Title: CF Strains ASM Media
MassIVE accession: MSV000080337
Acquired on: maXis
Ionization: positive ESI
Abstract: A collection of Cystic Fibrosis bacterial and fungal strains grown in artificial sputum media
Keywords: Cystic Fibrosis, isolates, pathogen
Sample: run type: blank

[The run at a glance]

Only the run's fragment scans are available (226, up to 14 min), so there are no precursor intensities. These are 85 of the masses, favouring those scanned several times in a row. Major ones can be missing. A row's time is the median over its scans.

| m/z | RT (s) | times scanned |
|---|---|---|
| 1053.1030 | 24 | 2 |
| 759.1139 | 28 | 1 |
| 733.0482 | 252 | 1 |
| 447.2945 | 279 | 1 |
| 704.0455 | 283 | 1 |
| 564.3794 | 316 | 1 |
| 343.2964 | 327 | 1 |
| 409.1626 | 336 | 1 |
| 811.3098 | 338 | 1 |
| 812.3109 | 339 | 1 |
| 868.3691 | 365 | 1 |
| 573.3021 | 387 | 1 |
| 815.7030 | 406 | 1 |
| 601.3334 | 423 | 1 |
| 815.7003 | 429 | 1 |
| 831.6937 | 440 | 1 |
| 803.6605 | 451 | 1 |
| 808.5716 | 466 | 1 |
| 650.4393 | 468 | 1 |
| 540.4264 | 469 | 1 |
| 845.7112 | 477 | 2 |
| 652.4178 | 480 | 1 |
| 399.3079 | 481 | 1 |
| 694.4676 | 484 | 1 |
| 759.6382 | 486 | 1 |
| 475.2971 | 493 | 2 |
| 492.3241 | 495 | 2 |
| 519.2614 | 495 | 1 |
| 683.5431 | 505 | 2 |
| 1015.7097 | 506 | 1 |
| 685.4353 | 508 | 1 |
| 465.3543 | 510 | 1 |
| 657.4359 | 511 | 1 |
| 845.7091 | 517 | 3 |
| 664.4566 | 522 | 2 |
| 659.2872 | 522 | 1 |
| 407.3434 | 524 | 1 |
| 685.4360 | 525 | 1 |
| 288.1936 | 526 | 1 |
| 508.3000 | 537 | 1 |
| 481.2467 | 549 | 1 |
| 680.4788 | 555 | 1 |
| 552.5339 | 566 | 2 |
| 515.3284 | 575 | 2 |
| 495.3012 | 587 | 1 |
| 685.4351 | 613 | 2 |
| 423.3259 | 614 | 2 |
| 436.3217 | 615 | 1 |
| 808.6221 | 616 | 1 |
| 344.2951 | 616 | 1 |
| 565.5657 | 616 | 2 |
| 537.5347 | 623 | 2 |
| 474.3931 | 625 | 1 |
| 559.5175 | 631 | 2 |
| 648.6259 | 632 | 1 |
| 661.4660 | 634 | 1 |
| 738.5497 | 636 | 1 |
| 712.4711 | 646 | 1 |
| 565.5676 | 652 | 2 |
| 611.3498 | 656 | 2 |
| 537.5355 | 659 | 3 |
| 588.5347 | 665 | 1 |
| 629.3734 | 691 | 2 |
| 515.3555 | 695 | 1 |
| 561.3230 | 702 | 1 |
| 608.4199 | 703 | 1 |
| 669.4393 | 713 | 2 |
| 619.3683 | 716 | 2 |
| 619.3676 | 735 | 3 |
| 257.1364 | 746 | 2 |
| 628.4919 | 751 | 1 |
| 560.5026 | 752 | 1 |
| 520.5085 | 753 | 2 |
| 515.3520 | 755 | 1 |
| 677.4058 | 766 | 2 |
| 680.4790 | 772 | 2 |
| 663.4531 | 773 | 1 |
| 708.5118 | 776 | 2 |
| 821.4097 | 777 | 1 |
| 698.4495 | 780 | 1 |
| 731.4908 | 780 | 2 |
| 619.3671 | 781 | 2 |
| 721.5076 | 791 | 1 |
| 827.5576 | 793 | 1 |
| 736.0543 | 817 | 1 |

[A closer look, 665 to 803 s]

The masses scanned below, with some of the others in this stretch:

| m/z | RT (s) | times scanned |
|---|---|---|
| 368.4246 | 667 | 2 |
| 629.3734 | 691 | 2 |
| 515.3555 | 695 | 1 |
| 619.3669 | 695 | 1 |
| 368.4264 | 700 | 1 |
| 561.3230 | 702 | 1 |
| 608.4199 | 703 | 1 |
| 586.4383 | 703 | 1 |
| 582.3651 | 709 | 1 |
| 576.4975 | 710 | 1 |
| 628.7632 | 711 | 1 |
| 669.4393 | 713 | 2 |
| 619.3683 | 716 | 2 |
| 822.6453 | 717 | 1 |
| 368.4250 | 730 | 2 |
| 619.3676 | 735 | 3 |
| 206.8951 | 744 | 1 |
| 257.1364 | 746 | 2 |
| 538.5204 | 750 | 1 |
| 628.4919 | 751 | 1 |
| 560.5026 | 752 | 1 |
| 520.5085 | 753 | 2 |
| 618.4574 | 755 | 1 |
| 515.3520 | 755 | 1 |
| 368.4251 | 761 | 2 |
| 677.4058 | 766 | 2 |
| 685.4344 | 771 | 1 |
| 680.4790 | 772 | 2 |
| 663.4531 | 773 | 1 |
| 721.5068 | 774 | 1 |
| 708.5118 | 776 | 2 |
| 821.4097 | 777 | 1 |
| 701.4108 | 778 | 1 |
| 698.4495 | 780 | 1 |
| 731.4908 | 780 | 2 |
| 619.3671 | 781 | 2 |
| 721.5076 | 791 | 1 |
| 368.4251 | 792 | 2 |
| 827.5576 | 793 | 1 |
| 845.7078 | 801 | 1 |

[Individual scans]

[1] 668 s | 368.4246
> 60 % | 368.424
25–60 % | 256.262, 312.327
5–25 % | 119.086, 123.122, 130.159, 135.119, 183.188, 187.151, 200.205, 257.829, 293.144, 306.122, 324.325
Best ion formula, uncertain: C25H54N+. Much of the strong signal is not assigned to this ion.

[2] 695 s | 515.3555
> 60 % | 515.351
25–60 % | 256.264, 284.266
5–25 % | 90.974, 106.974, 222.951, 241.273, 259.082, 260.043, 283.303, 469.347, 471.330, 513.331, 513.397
Precursor loses CH2O2 to 469.347.

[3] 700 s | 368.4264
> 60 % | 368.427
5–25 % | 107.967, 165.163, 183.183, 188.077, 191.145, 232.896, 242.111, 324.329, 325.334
Best ion formula, uncertain: C25H54N+. A better scan would help confirm this.

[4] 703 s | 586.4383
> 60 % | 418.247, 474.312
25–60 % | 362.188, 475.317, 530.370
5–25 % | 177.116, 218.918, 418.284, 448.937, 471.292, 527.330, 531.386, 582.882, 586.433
Best ion formula, uncertain: C38H56N3O2+. A better scan would help confirm this. Estimated probability 0.88.
Peaks:
  586.433 = C38H56N3O2+ (precursor)
  530.370 = C34H48N3O2+ (C4H8 lost)
  474.312 = C30H40N3O2+
  418.284 = C27H36N3O+
  418.247 = C26H32N3O2+
  362.188 = C22H24N3O2+

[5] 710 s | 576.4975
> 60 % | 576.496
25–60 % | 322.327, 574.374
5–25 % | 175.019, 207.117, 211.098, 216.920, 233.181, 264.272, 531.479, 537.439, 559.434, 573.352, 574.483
Best ion formula, uncertain: C34H67NNaO4+. This ion alone may not settle the call.

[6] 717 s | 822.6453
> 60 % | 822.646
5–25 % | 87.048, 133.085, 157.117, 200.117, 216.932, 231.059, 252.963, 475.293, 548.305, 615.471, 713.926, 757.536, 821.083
Best ion formula, uncertain: C46H89NNaO9+. This ion alone may not settle the call.

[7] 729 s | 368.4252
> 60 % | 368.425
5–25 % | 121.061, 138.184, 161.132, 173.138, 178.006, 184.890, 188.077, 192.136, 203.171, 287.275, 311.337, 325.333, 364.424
Best ion formula, uncertain: C25H54N+.

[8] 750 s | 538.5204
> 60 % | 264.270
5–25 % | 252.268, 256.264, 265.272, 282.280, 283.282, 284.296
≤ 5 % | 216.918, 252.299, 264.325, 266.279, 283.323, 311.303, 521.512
Level 3: Cer 18:1;O2/16:0 | C34H67NO3 | [M+H]+.
Peaks:
  284.296 = C18H38NO+
  282.280 = C18H36NO+
  264.270 = C18H34N+
  256.264 = C16H34NO+
  252.268 = C17H34N+

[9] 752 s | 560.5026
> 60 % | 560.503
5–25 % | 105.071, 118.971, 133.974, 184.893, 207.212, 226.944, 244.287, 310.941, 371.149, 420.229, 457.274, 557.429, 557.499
Elutes with scan 8, and the two masses fit one molecule, C34H67NO3, as [M+H]+ there and [M+Na]+ here. That would make the ion C34H67NNaO3+.

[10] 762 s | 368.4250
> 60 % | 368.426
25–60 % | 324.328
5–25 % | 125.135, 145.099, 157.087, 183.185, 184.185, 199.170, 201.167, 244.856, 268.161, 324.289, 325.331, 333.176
Best ion formula, uncertain: C25H54N+. A better scan would help confirm this. Much of the strong signal is not assigned to this ion.

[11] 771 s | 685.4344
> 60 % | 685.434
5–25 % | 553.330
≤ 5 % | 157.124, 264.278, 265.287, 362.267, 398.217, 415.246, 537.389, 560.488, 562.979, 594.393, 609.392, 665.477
Best ion formula, uncertain: C42H63NaO4P+. This ion alone may not settle the call.

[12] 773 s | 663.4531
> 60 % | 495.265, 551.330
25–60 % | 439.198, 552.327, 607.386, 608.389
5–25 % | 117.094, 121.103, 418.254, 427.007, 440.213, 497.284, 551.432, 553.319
[M+H]+ of C42H63O4P; a weak lead is Tris(2,4-di-tert-butylphenyl)phosphate, CC(C)(C)c1ccc(OP(=O)(Oc2ccc(C(C)(C)C)cc2C(C)(C)C)Oc2ccc(C(C)(C)C)cc2C(C)(C)C)c(C(C)(C)C)c1 or something close to it. Estimated probability 0.58. Likely class: Organic phosphoric acids and derivatives.
Structure candidates for C42H63O4P [M+H]+, most likely first:
  Tris(2,4-di-tert-butylphenyl)phosphate, CC(C)(C)c1ccc(OP(=O)(Oc2ccc(C(C)(C)C)cc2C(C)(C)C)Oc2ccc(C(C)(C)C)cc2C(C)(C)C)c(C(C)(C)C)c1 (0.43)
  tris(2,6-ditert-butylphenyl) phosphate, CC(C)(C)c1cccc(C(C)(C)C)c1OP(=O)(Oc1c(C(C)(C)C)cccc1C(C)(C)C)Oc1c(C(C)(C)C)cccc1C(C)(C)C (0.07)
  tris(2,5-ditert-butylphenyl) phosphate, CC(C)(C)c1ccc(C(C)(C)C)c(OP(=O)(Oc2cc(C(C)(C)C)ccc2C(C)(C)C)Oc2cc(C(C)(C)C)ccc2C(C)(C)C)c1 (0.04)
  tris(2,3-ditert-butylphenyl) phosphate, CC(C)(C)c1cccc(OP(=O)(Oc2cccc(C(C)(C)C)c2C(C)(C)C)Oc2cccc(C(C)(C)C)c2C(C)(C)C)c1C(C)(C)C (0.04)
  none of these (0.42)
Peaks:
  607.386 = C38H56O4P+ (C4H8 lost)
  551.330 = C34H48O4P+
  497.284 = C30H42O4P+
  495.265 = C30H40O4P+

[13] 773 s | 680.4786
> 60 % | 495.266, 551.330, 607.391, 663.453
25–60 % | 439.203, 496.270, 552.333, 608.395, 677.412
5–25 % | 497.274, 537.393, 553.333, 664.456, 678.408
Appears at about the same time as scan 12, and the two masses fit one molecule, C42H63O4P, as [M+H]+ there and [M+NH4]+ here. [M+NH4]+ of C42H63O4P, probably Tris(2,4-di-tert-butylphenyl)phosphate, CC(C)(C)c1ccc(OP(=O)(Oc2ccc(C(C)(C)C)cc2C(C)(C)C)Oc2ccc(C(C)(C)C)cc2C(C)(C)C)c(C(C)(C)C)c1. Estimated probability 0.72. Likely class: Organic phosphoric acids and derivatives.
Structure candidates for C42H63O4P [M+NH4]+, most likely first:
  Tris(2,4-di-tert-butylphenyl)phosphate, CC(C)(C)c1ccc(OP(=O)(Oc2ccc(C(C)(C)C)cc2C(C)(C)C)Oc2ccc(C(C)(C)C)cc2C(C)(C)C)c(C(C)(C)C)c1 (0.72)
  none of these (0.28)
Peaks:
  663.453 = C42H64O4P+ (NH3 lost)
  607.391 = C38H56O4P+ (C4H11N lost)
  551.330 = C34H48O4P+
  495.266 = C30H40O4P+
  439.203 = C26H32O4P+

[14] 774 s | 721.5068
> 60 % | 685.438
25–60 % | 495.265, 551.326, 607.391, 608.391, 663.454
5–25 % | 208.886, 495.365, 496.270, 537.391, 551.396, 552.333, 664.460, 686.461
Best ion formula, uncertain: C44H70N2O4P+. This ion alone may not settle the call. Estimated probability 0.55.
Peaks:
  663.454 = C42H64O4P+ (C2H6N2 lost)
  608.391 = C37H55NO4P+
  607.391 = C38H56O4P+
  551.396 = C31H56N2O4P+
  551.326 = C34H48O4P+
  495.365 = C36H47O+
  495.265 = C30H40O4P+

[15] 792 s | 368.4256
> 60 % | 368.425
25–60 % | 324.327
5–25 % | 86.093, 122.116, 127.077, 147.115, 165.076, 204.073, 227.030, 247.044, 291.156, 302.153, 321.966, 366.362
Best ion formula, uncertain: C25H54N+. A better scan would help confirm this. Much of the strong signal is not assigned to this ion.

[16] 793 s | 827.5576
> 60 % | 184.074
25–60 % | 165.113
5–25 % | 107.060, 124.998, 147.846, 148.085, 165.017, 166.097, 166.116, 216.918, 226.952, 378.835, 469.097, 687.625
A weak lead: PC 36:6;O2, C44H76NO10P, [M+NH4]+. Estimated probability 0.58.
Peaks:
  184.074 = C5H15NO4P+
  165.113 = C7H17O4+
  165.017 = C8H5O4+
  124.998 = C4HN2O3+
  107.060 = C6H7N2+

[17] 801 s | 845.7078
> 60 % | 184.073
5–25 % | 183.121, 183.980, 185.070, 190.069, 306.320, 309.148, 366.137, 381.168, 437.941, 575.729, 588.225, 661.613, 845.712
A weak lead: PC O-40:2, C48H94NO7P, [M+NH4]+. Estimated probability 0.58.
Peaks:
  845.712 = C48H98N2O7P+ (precursor)
  184.073 = C5H15NO4P+

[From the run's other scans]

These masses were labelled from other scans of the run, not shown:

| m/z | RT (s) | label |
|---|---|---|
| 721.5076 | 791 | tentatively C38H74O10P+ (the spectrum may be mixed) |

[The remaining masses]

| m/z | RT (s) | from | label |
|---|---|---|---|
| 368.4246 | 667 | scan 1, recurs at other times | tentatively C25H54N+ (the spectrum may be mixed) (perhaps background, or a peak's tail) |
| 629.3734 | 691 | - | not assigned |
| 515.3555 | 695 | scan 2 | not assigned |
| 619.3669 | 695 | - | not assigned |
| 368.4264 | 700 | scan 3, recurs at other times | tentatively C25H54N+ (perhaps background, or a peak's tail) |
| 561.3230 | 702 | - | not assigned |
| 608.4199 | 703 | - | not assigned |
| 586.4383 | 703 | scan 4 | tentatively C38H56N3O2+ |
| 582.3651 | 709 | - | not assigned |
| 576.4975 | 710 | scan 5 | tentatively C34H67NNaO4+ |
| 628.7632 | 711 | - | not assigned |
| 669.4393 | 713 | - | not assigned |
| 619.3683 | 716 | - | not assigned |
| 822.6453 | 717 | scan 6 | tentatively C46H89NNaO9+ |
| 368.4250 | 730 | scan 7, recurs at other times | tentatively C25H54N+ (perhaps background, or a peak's tail) |
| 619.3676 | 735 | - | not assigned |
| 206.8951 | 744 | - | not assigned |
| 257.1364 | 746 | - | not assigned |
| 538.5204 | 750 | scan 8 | Cer 18:1;O2/16:0, C34H67NO3 [M+H]+ |
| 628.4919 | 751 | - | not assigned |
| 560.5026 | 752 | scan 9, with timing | probably [M+Na]+ of the molecule that gives 538.5204 (Cer 18:1;O2/16:0) |
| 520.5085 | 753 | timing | probably [M+H-H2O]+ of the molecule that gives 538.5204 (Cer 18:1;O2/16:0) |
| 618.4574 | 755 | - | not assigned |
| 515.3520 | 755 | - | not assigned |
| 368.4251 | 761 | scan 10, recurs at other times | tentatively C25H54N+ (the spectrum may be mixed) (perhaps background, or a peak's tail) |
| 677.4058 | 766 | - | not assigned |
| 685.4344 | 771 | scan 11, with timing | probably [M+Na]+ of the molecule that gives 680.4790 (likely Tris(2,4-di-tert-butylphenyl)phosphate), usually a lab contaminant |
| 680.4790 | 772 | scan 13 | likely Tris(2,4-di-tert-butylphenyl)phosphate, C42H63O4P [M+NH4]+, usually a lab contaminant |
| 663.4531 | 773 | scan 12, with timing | probably [M+H]+ of the molecule that gives 680.4790 (likely Tris(2,4-di-tert-butylphenyl)phosphate), usually a lab contaminant |
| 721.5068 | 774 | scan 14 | tentatively C44H70N2O4P+ |
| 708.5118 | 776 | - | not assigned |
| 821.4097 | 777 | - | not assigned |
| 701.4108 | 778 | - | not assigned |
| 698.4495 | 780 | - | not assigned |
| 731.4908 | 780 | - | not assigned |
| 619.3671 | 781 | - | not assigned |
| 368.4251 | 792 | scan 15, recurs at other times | tentatively C25H54N+ (the spectrum may be mixed) (perhaps background, or a peak's tail) |
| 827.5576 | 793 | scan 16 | tentatively PC 36:6;O2, C44H76NO10P [M+NH4]+ |
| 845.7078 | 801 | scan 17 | tentatively PC O-40:2, C48H94NO7P [M+NH4]+ |

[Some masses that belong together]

- At 750 s, 3 masses probably come from one molecule, Cer 18:1;O2/16:0 (C34H67NO3): 538.5204 [M+H]+, 560.5026 [M+Na]+ and 520.5085 [M+H-H2O]+.
- At 772 s, 3 masses probably come from one molecule, likely Tris(2,4-di-tert-butylphenyl)phosphate (C42H63O4P), usually a lab contaminant: 680.4790 [M+NH4]+, 663.4531 [M+H]+ and 685.4344 [M+Na]+.